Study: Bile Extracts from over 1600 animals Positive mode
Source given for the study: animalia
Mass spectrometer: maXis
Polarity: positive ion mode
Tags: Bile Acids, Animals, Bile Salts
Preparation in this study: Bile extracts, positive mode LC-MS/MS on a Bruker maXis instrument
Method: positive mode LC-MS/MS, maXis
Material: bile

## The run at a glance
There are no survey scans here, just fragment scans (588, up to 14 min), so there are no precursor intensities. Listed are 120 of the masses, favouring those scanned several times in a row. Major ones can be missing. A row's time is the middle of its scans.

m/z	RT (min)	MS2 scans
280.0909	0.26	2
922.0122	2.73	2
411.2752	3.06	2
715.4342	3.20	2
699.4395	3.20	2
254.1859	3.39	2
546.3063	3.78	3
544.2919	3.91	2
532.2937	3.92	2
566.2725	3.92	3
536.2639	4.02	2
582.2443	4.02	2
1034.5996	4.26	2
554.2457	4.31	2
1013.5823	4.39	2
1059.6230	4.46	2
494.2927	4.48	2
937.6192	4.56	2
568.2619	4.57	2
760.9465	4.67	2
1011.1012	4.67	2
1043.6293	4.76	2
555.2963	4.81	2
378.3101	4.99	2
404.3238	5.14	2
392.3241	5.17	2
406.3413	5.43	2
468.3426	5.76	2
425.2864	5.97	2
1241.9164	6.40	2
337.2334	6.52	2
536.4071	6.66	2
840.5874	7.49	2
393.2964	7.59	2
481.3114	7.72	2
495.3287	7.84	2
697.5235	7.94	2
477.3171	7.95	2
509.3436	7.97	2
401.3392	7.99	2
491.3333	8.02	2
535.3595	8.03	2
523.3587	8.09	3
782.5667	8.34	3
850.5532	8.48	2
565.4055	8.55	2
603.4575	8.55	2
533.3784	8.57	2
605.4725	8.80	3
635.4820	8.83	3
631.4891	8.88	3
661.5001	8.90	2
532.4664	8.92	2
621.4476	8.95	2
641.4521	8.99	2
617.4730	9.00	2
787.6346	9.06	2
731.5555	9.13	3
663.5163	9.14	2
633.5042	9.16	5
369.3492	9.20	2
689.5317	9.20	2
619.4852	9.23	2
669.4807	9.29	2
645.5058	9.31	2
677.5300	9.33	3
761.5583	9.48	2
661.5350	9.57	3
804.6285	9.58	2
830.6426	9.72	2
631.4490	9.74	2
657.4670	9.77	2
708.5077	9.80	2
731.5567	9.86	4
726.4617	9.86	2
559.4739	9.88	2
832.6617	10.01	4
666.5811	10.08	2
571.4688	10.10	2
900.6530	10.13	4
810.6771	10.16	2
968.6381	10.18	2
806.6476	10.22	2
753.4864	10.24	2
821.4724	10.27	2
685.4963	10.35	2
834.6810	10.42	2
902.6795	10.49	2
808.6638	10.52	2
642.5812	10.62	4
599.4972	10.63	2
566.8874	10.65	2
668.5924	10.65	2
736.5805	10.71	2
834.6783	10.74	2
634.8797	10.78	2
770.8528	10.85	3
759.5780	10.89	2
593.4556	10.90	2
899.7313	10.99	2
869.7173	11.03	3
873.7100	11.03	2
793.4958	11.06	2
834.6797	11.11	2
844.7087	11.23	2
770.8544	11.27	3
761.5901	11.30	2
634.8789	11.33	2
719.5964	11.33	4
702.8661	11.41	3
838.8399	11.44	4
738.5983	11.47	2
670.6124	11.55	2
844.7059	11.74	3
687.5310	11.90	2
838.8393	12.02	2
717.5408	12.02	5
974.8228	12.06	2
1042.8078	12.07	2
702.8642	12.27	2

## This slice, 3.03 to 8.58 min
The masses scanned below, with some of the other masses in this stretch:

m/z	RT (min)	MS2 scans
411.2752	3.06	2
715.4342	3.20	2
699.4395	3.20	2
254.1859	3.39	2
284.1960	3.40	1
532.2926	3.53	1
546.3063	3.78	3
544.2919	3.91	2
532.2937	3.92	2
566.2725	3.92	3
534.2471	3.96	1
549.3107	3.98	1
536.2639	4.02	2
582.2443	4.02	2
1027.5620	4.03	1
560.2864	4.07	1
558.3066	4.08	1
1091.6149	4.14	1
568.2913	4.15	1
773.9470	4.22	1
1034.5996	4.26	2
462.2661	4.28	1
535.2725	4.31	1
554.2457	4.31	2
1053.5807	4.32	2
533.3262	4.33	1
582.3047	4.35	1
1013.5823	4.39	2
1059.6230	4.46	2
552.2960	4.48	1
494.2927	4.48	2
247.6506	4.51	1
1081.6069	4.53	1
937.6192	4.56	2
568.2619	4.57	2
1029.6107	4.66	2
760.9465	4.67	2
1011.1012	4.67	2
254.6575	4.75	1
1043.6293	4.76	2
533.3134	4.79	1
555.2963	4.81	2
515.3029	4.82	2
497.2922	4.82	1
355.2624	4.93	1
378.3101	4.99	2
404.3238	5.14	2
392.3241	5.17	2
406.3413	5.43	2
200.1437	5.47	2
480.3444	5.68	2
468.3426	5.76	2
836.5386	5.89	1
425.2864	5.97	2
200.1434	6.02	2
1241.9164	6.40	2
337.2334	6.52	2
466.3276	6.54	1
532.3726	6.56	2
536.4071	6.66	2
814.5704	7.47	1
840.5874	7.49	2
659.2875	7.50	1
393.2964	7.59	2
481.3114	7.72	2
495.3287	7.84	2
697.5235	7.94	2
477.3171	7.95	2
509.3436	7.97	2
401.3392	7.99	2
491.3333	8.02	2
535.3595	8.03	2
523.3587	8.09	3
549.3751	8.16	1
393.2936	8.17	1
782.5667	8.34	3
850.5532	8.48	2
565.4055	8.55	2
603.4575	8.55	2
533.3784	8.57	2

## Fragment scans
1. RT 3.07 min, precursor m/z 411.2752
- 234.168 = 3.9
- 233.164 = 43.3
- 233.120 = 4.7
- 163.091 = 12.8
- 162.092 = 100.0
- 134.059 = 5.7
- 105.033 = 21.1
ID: C24H35N4O2+; most likely C24H34N4O2 as [M+H]+. No structure assigned. (p = 0.97).
Peak assignments: 162.092 = C10H12NO+; 233.164 = C14H21N2O+

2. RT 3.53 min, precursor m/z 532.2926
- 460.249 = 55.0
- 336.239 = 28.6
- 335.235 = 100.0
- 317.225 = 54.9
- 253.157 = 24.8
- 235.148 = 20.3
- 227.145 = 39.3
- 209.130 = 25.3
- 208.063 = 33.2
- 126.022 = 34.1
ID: C26H46NO8S+; most likely C26H45NO8S as [M+H]+. No structure assigned. (p = 0.98). Class: Steroids and steroid derivatives.
Ranked candidates for C26H45NO8S [M+H]+: CC(CCC(=O)NCCS(=O)(=O)O)C1CCC2(O)C3C(O)CC4CC(O)CC(O)C4(C)C3CCC12C, p=4%; CC(CCC(=O)NCCS(=O)(=O)O)C1CCC2C3C(O)C(O)C4CC(O)CCC4(C)C3CC(O)C12C (in silico), p=3%; CC(CCC(=O)NCCS(=O)(=O)O)C1CCC2C3C(O)CC4CC(O)CC(O)C4(C)C3CC(O)C12C (in silico), p=3%; other, p=90%
Peak assignments: 126.022 = C2H8NO3S+; 208.063 = C7H14NO4S+; 227.145 = C16H19O+; 235.148 = C18H19+; 253.157 = C18H21O+; 317.225 = C24H29+; 335.235 = C24H31O+

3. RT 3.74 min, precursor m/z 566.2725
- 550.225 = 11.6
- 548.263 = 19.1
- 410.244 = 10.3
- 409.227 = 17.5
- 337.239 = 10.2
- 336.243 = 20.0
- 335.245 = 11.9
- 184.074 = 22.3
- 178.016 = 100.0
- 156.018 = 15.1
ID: Tentative composition C27H45NNaO8S+. A better scan would help confirm this. (p = 0.73).
Peak assignments: 335.245 = C17H35O6+; 409.227 = C19H37O7S+; 548.263 = C27H43NNaO7S+ (H2O lost)

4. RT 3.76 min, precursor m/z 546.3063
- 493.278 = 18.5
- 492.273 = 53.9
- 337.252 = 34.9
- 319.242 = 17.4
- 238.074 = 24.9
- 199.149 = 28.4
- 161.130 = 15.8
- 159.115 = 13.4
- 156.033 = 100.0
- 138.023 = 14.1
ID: Level 3: related to the [M+H]+ ion of a known compound, CC(CCC(=O)NC(CS(=O)(=O)O)C(=O)O)C1CCC2C3C(O)CC4CC(O)CCC4(C)C3CC(O)C12C, with +H2 -O (-13.9793 Da). (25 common, 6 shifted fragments) Likely C27H47NO8S, observed as [M+H]+. The formula is firmer than the structure.
Peak assignments: 156.033 = C3H10NO4S+; 199.149 = C15H19+; 238.074 = C8H16NO5S+; 319.242 = C24H31+; 337.252 = C24H33O+

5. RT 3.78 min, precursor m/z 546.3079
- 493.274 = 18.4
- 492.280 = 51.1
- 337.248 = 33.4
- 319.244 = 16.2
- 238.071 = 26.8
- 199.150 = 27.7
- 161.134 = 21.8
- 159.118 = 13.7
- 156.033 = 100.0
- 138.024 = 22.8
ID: C27H48NO8S+; most likely C27H47NO8S as [M+H]+. No structure assigned. (p = 0.99). Class: Steroids and steroid derivatives.
Ranked candidates for C27H47NO8S [M+H]+: CC(CCC(=O)NC(CO)CS(=O)(=O)O)C1CCC2C3C(O)CC4CC(O)CCC4(C)C3CC(O)C12C, p=16%; CC(CCC(=O)NC(CO)CS(=O)(=O)O)C1CCC2C3C(O)C(O)C4CC(O)CCC4(C)C3CCC12C (in silico), p=14%; other, p=70%
Peak assignments: 156.033 = C3H10NO4S+; 159.118 = C12H15+; 161.134 = C12H17+; 199.150 = C15H19+; 238.071 = C11H12NO5+; 492.280 = C27H42NO5S+ (3 H2O lost)

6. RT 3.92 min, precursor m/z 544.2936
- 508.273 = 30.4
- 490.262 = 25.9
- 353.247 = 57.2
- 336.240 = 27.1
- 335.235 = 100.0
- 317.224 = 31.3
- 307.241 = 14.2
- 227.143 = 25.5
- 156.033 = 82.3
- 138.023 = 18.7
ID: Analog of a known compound (CC(CCC(=O)NCCS(=O)(=O)O)C1CCC2C3C(O)CC4CC(=O)CCC4(C)C3CC(O)C12C); mass difference +30.0106, +CH2O. 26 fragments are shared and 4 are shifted. So [M+H]+ of C27H45NO8S. The scaffold is a hypothesis.
Peak assignments: 156.033 = C3H10NO4S+; 227.143 = C16H19O+; 335.235 = C24H31O+; 353.247 = C24H33O2+; 490.262 = C27H40NO5S+ (3 H2O lost); 508.273 = C27H42NO6S+ (2 H2O lost)

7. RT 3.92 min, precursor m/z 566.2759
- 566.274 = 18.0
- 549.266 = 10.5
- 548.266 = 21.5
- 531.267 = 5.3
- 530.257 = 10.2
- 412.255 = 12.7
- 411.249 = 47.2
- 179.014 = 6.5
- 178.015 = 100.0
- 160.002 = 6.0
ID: Elutes with scan 6, and together they fit one molecule, C27H45NO8S, as [M+H]+ there and [M+Na]+ here. That would make the ion C27H45NNaO8S+.
Peak assignments: 411.249 = C24H36NaO4+; 548.266 = C27H43NNaO7S+ (H2O lost); 566.274 = C27H45NNaO8S+ (precursor)

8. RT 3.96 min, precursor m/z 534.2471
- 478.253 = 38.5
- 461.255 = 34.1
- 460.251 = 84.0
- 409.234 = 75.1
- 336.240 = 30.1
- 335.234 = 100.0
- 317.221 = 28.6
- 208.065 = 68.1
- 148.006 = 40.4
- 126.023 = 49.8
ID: Tentative composition C26H41NNaO7S+. Another ion of the same compound would help confirm this. (p = 0.73).
Peak assignments: 126.023 = C2H8NO3S+; 148.006 = C4H6NO3S+; 208.065 = C7H14NO4S+; 335.234 = C22H32NaO+; 409.234 = C24H34NaO4+; 460.251 = C24H39NNaO4S+ (C2H2O3 lost)

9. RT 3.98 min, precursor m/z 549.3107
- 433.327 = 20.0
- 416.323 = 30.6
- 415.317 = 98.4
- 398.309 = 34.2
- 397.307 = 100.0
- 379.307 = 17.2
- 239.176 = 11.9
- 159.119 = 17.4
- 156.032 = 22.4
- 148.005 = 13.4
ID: Tentative composition C27H49O9S+. A better scan would help confirm this. Much of the strong signal is not assigned to this ion.

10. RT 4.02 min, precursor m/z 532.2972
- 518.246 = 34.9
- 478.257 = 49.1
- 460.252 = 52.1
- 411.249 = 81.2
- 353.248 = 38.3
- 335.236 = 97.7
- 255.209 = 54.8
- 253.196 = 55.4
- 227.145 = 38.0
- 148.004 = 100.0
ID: Tentative composition C26H46NO8S+. (p = 0.57).
Peak assignments: 253.196 = C19H25+; 335.236 = C24H31O+; 353.248 = C24H33O2+; 460.252 = C26H38NO4S+

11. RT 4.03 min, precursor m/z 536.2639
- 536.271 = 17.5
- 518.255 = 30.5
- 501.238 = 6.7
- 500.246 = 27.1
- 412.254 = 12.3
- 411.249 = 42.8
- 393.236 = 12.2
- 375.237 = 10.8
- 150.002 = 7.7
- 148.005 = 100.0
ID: Tentatively CC(CCC(=O)NCCS(=O)(=O)O)C1CCC2C3C(O)CC4CC(O)CCC4(C)C3CC(=O)C12C or a related isomer (C26H43NO7S, [M+Na]+). (p = 0.59). Class: Steroids and steroid derivatives.
Peak assignments: 148.005 = C2H7NNaO3S+; 411.249 = C24H36NaO4+; 518.255 = C26H41NNaO6S+ (H2O lost); 536.271 = C26H43NNaO7S+ (precursor)

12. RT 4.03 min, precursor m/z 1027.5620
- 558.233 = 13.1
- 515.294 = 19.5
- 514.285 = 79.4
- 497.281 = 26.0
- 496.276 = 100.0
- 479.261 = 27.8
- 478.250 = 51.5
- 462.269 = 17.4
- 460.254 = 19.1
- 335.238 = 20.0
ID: Elutes with scan 11, and together they fit one molecule, C26H43NO7S, as [M+Na]+ there and [2M+H]+ here. The ion is then C52H87N2O14S2+.

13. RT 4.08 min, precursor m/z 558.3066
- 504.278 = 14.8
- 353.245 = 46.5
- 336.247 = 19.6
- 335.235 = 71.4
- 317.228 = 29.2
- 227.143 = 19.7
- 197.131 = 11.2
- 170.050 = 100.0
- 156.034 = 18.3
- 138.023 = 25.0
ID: Tentative composition C28H48NO8S+. (p = 0.88). Class: Steroids and steroid derivatives.
Peak assignments: 138.023 = C3H8NO3S+; 156.034 = C3H10NO4S+; 170.050 = C4H12NO4S+; 227.143 = C16H19O+; 504.278 = C28H42NO5S+ (3 H2O lost)

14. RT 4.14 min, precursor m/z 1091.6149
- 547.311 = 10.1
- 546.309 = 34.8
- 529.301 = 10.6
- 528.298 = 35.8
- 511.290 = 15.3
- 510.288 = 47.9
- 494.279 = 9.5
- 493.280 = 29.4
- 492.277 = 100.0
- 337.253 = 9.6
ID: Tentative composition C54H95N2O16S2+. Another ion of the same compound would help confirm this. (p = 0.83)

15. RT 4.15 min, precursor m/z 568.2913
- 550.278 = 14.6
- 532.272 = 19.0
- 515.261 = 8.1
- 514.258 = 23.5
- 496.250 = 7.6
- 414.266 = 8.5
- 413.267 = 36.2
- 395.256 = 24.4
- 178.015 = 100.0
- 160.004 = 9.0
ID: [M+Na]+ of C27H47NO8S; best candidate, uncertain: CC(CCC(=O)NC(CO)CS(=O)(=O)O)C1CCC2C3C(O)CC4CC(O)CCC4(C)C3CC(O)C12C. (p = 0.67).
Ranked candidates for C27H47NO8S [M+Na]+: CC(CCC(=O)NC(CO)CS(=O)(=O)O)C1CCC2C3C(O)CC4CC(O)CCC4(C)C3CC(O)C12C, p=67%; other, p=33%
Peak assignments: 550.278 = C27H45NNaO7S+ (H2O lost)

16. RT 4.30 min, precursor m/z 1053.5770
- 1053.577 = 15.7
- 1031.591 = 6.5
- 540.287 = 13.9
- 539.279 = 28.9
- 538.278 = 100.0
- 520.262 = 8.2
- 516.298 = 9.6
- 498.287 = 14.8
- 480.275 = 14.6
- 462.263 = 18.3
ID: The ion is C52H90N2NaO14S2+. Much of the strong signal is not assigned to this ion.

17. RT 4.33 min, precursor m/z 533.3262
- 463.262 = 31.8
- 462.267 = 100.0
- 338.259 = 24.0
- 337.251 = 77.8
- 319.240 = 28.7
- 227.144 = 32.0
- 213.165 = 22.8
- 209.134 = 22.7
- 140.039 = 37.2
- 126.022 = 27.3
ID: [M+NH4]+ of C26H45NO7S: Taurocholic acid, CC(CCC(=O)NCCS(=O)(=O)O)C1CCC2C3C(O)CC4CC(O)CCC4(C)C3CC(O)C12C, or an isomer much like it. (p = 0.93).
Ranked candidates for C26H45NO7S [M+NH4]+: Taurocholic acid, CC(CCC(=O)NCCS(=O)(=O)O)C1CCC2C3C(O)CC4CC(O)CCC4(C)C3CC(O)C12C, p=48%; CC(CCC(=O)NCCS(=O)(=O)O)C1CCC2C3(O)CCC4CC(O)CCC4(C)C3CC(O)C12C, p=16%; CC(CCC(=O)NCCS(=O)(=O)O)C1CCC2C3CC(O)C4CC(O)CCC4(C)C3CC(O)C12C, p=4%; CC1CC(O)CC2CC(O)C3C(CC(O)C4(C)C(C(C)CCC(=O)NCCS(=O)(=O)O)CCC34)C12, p=4%; other, p=28%
Peak assignments: 126.022 = C2H8NO3S+; 140.039 = C3H10NO3S+; 209.134 = C16H17+; 213.165 = C16H21+; 227.144 = C16H19O+; 462.267 = C26H40NO4S+; 463.262 = C25H39N2O4S+

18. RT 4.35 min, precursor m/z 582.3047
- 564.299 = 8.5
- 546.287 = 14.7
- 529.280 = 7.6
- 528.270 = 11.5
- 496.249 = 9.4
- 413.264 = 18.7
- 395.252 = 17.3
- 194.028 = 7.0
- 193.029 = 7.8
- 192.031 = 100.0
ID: Tentative composition C28H49NNaO8S+. (p = 0.55). Class: Steroids and steroid derivatives.
Ranked candidates for C28H49NO8S [M+Na]+: CC(CCC(=O)N(CCO)CCS(=O)(=O)O)C1CCC2C3C(O)CC4CC(O)CCC4(C)C3CC(O)C12C, p=23%; other, p=77%
Peak assignments: 413.264 = C24H38NaO4+; 564.299 = C28H47NNaO7S+ (H2O lost)

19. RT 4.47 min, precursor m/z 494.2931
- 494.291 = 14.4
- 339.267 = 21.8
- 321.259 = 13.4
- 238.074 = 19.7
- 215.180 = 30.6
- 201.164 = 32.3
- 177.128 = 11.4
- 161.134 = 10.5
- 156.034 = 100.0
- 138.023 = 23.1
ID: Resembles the [M+H-2H2O]+ spectrum of a known compound (CC(CCC(=O)NC(CCS(=O)(=O)O)C(=O)O)C1CCC2C3C(O)CC4CC(O)CCC4(C)C3CCC12C, m/z 522.2884); the precursor differs by -CO. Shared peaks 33, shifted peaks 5. Ion formula C27H44NO5S+.
Peak assignments: 138.023 = C3H8NO3S+; 156.034 = C3H10NO4S+; 161.134 = C12H17+; 177.128 = C12H17O+; 201.164 = C15H21+; 215.180 = C16H23+; 339.267 = C24H35O+; 494.291 = C27H44NO5S+ (precursor)

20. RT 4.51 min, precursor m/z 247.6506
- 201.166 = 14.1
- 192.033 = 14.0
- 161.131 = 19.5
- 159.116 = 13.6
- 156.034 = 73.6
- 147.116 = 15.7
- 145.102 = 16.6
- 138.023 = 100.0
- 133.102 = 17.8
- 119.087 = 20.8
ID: No formula scored well. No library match.

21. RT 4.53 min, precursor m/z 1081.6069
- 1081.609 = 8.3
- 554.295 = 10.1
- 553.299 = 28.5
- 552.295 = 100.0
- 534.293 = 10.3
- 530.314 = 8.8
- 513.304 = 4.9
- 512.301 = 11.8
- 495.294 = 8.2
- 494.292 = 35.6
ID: The ion is C54H94N2NaO14S2+. Much of the strong signal is not assigned to this ion.

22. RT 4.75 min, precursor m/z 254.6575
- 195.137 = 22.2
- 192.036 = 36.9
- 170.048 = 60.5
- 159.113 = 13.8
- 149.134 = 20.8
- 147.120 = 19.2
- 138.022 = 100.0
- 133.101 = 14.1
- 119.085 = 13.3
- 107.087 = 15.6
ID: No formula scored well. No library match.

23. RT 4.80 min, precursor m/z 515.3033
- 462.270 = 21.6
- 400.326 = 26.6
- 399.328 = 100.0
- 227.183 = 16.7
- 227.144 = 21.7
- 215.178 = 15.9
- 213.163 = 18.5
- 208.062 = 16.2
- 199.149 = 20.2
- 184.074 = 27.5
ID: The ion is C27H47O7S+. (p = 0.98).
Peak assignments: 199.149 = C15H19+; 213.163 = C16H21+; 227.144 = C16H19O+; 227.183 = C14H27S+; 399.328 = C24H47O2S+

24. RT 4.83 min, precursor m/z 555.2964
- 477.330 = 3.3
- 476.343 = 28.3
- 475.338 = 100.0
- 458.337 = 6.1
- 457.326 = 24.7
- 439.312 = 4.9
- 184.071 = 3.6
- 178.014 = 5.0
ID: C27H48NaO8S+; most likely C27H48O8S as [M+Na]+. No structure assigned. (p = 0.98). Class: Steroids and steroid derivatives.
Peak assignments: 475.338 = C27H48NaO5+ (SO3 lost)

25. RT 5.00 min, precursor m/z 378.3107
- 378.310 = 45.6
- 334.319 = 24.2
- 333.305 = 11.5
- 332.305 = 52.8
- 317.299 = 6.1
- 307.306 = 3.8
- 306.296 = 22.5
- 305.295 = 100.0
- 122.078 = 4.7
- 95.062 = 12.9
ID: C22H40N3O2+; most likely C22H39N3O2 as [M+H]+. No structure assigned. (p = 0.96).
Ranked candidates for C22H39N3O2 [M+H]+: CCCCCCCCCCCCCCCC1NC(C(=O)O)Cc2[nH]cnc21 (in silico), p=19%; other, p=81%
Peak assignments: 305.295 = C20H37N2+ (C2H3NO2 lost); 332.305 = C21H38N3+ (CH2O2 lost); 378.310 = C22H40N3O2+ (precursor)

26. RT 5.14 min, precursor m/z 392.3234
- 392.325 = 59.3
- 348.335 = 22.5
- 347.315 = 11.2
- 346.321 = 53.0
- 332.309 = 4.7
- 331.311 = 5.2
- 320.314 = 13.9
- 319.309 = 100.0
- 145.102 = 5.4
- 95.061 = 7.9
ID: C23H42N3O2+; most likely C23H41N3O2 as [M+H]+. No structure assigned. (p = 0.85).
Ranked candidates for C23H41N3O2 [M+H]+: CCCCCCCCC=CCCCCCCCNC(Cc1cnc[nH]1)C(=O)O (in silico), p=9%; CCCCCCCCCCCCCCCCC1NC(C(=O)O)Cc2[nH]cnc21 (in silico), p=6%; other, p=85%
Peak assignments: 95.061 = C5H7N2+; 145.102 = C11H13+; 319.309 = C21H39N2+ (C2H3NO2 lost); 331.311 = C22H39N2+ (CH3NO2 lost); 332.309 = C21H38N3+ (C2H4O2 lost); 346.321 = C22H40N3+ (CH2O2 lost); 348.335 = C22H42N3+ (CO2 lost); 392.325 = C23H42N3O2+ (precursor)

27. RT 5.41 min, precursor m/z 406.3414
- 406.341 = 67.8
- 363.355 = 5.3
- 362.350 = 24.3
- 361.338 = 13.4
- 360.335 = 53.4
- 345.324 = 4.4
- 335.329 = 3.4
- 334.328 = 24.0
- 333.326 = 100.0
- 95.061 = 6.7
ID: C24H44N3O2+; most likely C24H43N3O2 as [M+H]+. No structure assigned. (p = 0.99).
Peak assignments: 95.061 = C5H7N2+; 333.326 = C22H41N2+ (C2H3NO2 lost); 360.335 = C23H42N3+ (CH2O2 lost); 406.341 = C24H44N3O2+ (precursor)

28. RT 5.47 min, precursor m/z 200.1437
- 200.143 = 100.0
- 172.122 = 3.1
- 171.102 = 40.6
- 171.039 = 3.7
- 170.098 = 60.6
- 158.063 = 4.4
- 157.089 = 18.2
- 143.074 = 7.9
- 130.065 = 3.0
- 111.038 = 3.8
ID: C14H18N+; most likely C14H17N as [M+H]+. No structure assigned. (p = 0.97).
Peak assignments: 130.065 = C9H8N+ (C5H10 lost); 170.098 = C12H12N+ (C2H6 lost); 200.143 = C14H18N+ (precursor)

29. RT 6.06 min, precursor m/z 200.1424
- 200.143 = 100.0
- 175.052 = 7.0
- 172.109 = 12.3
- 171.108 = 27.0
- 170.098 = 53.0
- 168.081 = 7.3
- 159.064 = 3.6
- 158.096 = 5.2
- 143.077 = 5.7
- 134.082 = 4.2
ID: Tentative composition C14H18N+. The call may need more than this one scan.

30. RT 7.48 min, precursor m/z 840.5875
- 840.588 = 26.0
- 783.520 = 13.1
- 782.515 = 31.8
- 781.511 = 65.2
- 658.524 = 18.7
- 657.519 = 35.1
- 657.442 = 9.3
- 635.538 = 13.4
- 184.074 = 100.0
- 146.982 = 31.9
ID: Tentative composition C48H84NNaO7P+. A better scan would help confirm this. (p = 0.76).
Peak assignments: 146.982 = C2H5NaO4P+; 781.511 = C45H75NaO7P+ (C3H9N lost); 840.588 = C48H84NNaO7P+ (precursor)

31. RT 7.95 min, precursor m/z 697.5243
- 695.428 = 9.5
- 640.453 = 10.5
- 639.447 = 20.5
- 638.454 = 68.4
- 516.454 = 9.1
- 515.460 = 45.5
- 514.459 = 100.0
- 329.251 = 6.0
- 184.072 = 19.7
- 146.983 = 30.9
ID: C37H75N2NaO6P+; most likely C37H75N2O6P as [M+Na]+. No structure assigned. (p = 0.95).
Peak assignments: 146.983 = C2H5NaO4P+; 329.251 = C22H33O2+; 638.454 = C34H66NNaO6P+ (C3H9N lost); 639.447 = C33H65N2NaO6P+ (C4H10 lost)

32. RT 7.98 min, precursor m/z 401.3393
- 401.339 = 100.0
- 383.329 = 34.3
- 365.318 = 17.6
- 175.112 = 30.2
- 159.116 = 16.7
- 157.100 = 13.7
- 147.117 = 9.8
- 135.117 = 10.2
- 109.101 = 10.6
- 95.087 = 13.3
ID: [M+H]+ of C27H44O2; best candidate, uncertain: 7-Oxocholesterol, CC(C)CCCC(C)C1CCC2C3C(=O)C=C4CC(O)CCC4(C)C3CCC12C. (p = 0.55).
Ranked candidates for C27H44O2 [M+H]+: 7-Oxocholesterol, CC(C)CCCC(C)C1CCC2C3C(=O)C=C4CC(O)CCC4(C)C3CCC12C, p=55%; 5.alpha.Cholest-7-ene-3.beta.ol-6-one, CC(C)CCCC(C)C1CCC2C3=CC(=O)C4CC(O)CCC4(C)C3CCC21C, p=11%; CC(C)CCCC(C)C1CCC2C3C(=O)C=C4CCCC(O)C4(C)C3CCC12C, p=7%; alfacalcidol, C=C1C(=CC=C2CCCC3(C)C2CCC3C(C)CCCC(C)C)CC(O)CC1O, p=5%; CCCCCCCCC1CCC2C3C(=O)C=C4CC(O)CCC4(C)C3CCC12C, p=4%; other, p=18%
Peak assignments: 109.101 = C8H13+; 135.117 = C10H15+; 147.117 = C11H15+; 157.100 = C12H13+; 159.116 = C12H15+; 175.112 = C12H15O+; 383.329 = C27H43O+ (H2O lost); 401.339 = C27H45O2+ (precursor)

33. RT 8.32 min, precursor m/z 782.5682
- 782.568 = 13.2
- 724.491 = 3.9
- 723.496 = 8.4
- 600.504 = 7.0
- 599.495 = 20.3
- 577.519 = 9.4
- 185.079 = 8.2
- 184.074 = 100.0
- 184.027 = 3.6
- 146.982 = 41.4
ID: The ion is C42H82NNaO8P+. (p = 0.97).
Peak assignments: 146.982 = C2H5NaO4P+; 723.496 = C39H73NaO8P+ (C3H9N lost); 782.568 = C42H82NNaO8P+ (precursor)

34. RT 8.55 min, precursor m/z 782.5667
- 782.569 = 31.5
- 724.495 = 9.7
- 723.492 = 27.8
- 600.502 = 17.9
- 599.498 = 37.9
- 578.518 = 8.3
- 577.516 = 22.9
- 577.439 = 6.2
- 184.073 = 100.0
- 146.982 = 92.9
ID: The ion is C42H82NNaO8P+. (p = 0.97).
Peak assignments: 146.982 = C2H5NaO4P+; 577.439 = C33H63NaO4P+; 723.492 = C39H73NaO8P+ (C3H9N lost)

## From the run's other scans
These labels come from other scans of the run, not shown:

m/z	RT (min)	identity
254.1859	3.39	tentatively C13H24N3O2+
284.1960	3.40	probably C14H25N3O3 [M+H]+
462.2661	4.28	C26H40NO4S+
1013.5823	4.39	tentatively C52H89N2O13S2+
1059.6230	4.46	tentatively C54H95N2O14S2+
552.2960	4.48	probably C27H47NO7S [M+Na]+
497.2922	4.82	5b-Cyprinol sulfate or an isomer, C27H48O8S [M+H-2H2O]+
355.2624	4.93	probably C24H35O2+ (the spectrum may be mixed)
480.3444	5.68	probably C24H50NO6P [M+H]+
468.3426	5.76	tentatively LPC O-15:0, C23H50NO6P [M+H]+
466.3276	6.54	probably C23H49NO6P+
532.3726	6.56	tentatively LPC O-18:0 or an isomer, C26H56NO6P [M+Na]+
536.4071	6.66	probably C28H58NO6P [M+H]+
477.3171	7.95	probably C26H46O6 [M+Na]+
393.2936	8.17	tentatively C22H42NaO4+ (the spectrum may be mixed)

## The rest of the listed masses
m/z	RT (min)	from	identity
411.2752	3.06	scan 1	probably C24H34N4O2 [M+H]+
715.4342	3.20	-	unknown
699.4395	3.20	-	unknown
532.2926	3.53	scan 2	probably C26H45NO8S [M+H]+
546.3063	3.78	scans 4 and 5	probably C27H47NO8S [M+H]+
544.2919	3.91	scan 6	probably C27H45NO8S [M+H]+
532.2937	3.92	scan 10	tentatively C26H46NO8S+
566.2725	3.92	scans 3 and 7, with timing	probably [M+Na]+ of the molecule that gives 544.2919 (C27H45NO8S)
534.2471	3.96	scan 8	tentatively C26H41NNaO7S+
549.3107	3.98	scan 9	tentatively C27H49O9S+ (the spectrum may be mixed)
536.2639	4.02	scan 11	tentatively CC(CCC(=O)NCCS(=O)(=O)O)C1CCC2C3C(O)CC4CC(O)CCC4(C)C3CC(=O)C12C or an isomer, C26H43NO7S [M+Na]+
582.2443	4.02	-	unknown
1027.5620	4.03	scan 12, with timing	probably [2M+H]+ of the molecule that gives 536.2639 (C26H43NO7S)
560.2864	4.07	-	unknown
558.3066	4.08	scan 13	tentatively C28H48NO8S+
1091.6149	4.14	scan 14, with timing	probably [2M+H]+ of the molecule that gives 568.2913 (C27H47NO8S)
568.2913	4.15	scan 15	tentatively CC(CCC(=O)NC(CO)CS(=O)(=O)O)C1CCC2C3C(O)CC4CC(O)CCC4(C)C3CC(O)C12C, C27H47NO8S [M+Na]+
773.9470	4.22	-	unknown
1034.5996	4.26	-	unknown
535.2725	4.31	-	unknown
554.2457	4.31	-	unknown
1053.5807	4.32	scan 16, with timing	probably [2M+Na]+ of the molecule that gives 533.3262 (Taurocholic acid or an isomer)
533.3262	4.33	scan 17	Taurocholic acid or an isomer, C26H45NO7S [M+NH4]+
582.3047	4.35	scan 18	tentatively C28H49NNaO8S+
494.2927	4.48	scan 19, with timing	probably [M+H-2H2O]+ of the molecule that gives 552.2960 (C27H47NO7S)
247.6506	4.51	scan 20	unknown
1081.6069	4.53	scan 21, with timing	probably [2M+Na]+ of the molecule that gives 552.2960 (C27H47NO7S)
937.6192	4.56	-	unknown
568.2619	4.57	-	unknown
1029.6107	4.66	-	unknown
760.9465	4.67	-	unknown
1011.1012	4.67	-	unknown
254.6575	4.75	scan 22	unknown
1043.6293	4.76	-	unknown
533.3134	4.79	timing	probably [M+H]+ of the molecule that gives 555.2963 (C27H48O8S)
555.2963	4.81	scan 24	probably C27H48O8S [M+Na]+
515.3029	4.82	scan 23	C27H47O7S+
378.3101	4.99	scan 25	probably C22H39N3O2 [M+H]+
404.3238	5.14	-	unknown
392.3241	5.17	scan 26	probably C23H41N3O2 [M+H]+
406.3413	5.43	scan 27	probably C24H43N3O2 [M+H]+
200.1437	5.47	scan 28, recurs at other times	probably C14H17N [M+H]+ (perhaps background, or a peak's tail)
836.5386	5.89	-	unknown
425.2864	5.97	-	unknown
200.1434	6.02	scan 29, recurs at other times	tentatively C14H18N+ (perhaps background, or a peak's tail)
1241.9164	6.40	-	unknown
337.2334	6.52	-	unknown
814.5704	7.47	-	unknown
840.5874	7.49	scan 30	tentatively C48H84NNaO7P+
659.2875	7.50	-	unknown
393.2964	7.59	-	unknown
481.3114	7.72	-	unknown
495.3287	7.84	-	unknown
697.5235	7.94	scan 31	probably C37H75N2O6P [M+Na]+
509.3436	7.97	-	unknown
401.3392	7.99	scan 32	tentatively 7-Oxocholesterol, C27H44O2 [M+H]+
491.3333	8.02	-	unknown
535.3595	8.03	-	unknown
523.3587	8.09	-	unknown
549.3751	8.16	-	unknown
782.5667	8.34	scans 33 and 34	C42H82NNaO8P+
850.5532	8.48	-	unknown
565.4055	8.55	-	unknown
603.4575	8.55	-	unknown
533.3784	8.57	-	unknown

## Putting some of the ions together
- At 3.91 min, 2 masses probably come from one molecule, C27H45NO8S: 544.2919 [M+H]+ and 566.2725 [M+Na]+.
- At 4.02 min, 2 masses probably come from one molecule, tentatively CC(CCC(=O)NCCS(=O)(=O)O)C1CCC2C3C(O)CC4CC(O)CCC4(C)C3CC(=O)C12C or an isomer (C26H43NO7S): 536.2639 [M+Na]+ and 1027.5620 [2M+H]+.
- At 4.15 min, 2 masses probably come from one molecule, tentatively CC(CCC(=O)NC(CO)CS(=O)(=O)O)C1CCC2C3C(O)CC4CC(O)CCC4(C)C3CC(O)C12C (C27H47NO8S): 568.2913 [M+Na]+ and 1091.6149 [2M+H]+.
- At 4.33 min, 2 masses probably come from one molecule, Taurocholic acid or an isomer (C26H45NO7S): 533.3262 [M+NH4]+ and 1053.5807 [2M+Na]+.
- At 4.48 min, 3 masses probably come from one molecule, C27H47NO7S: 552.2960 [M+Na]+, 494.2927 [M+H-2H2O]+ and 1081.6069 [2M+Na]+.
- At 4.81 min, 2 masses probably come from one molecule, C27H48O8S: 555.2963 [M+Na]+ and 533.3134 [M+H]+.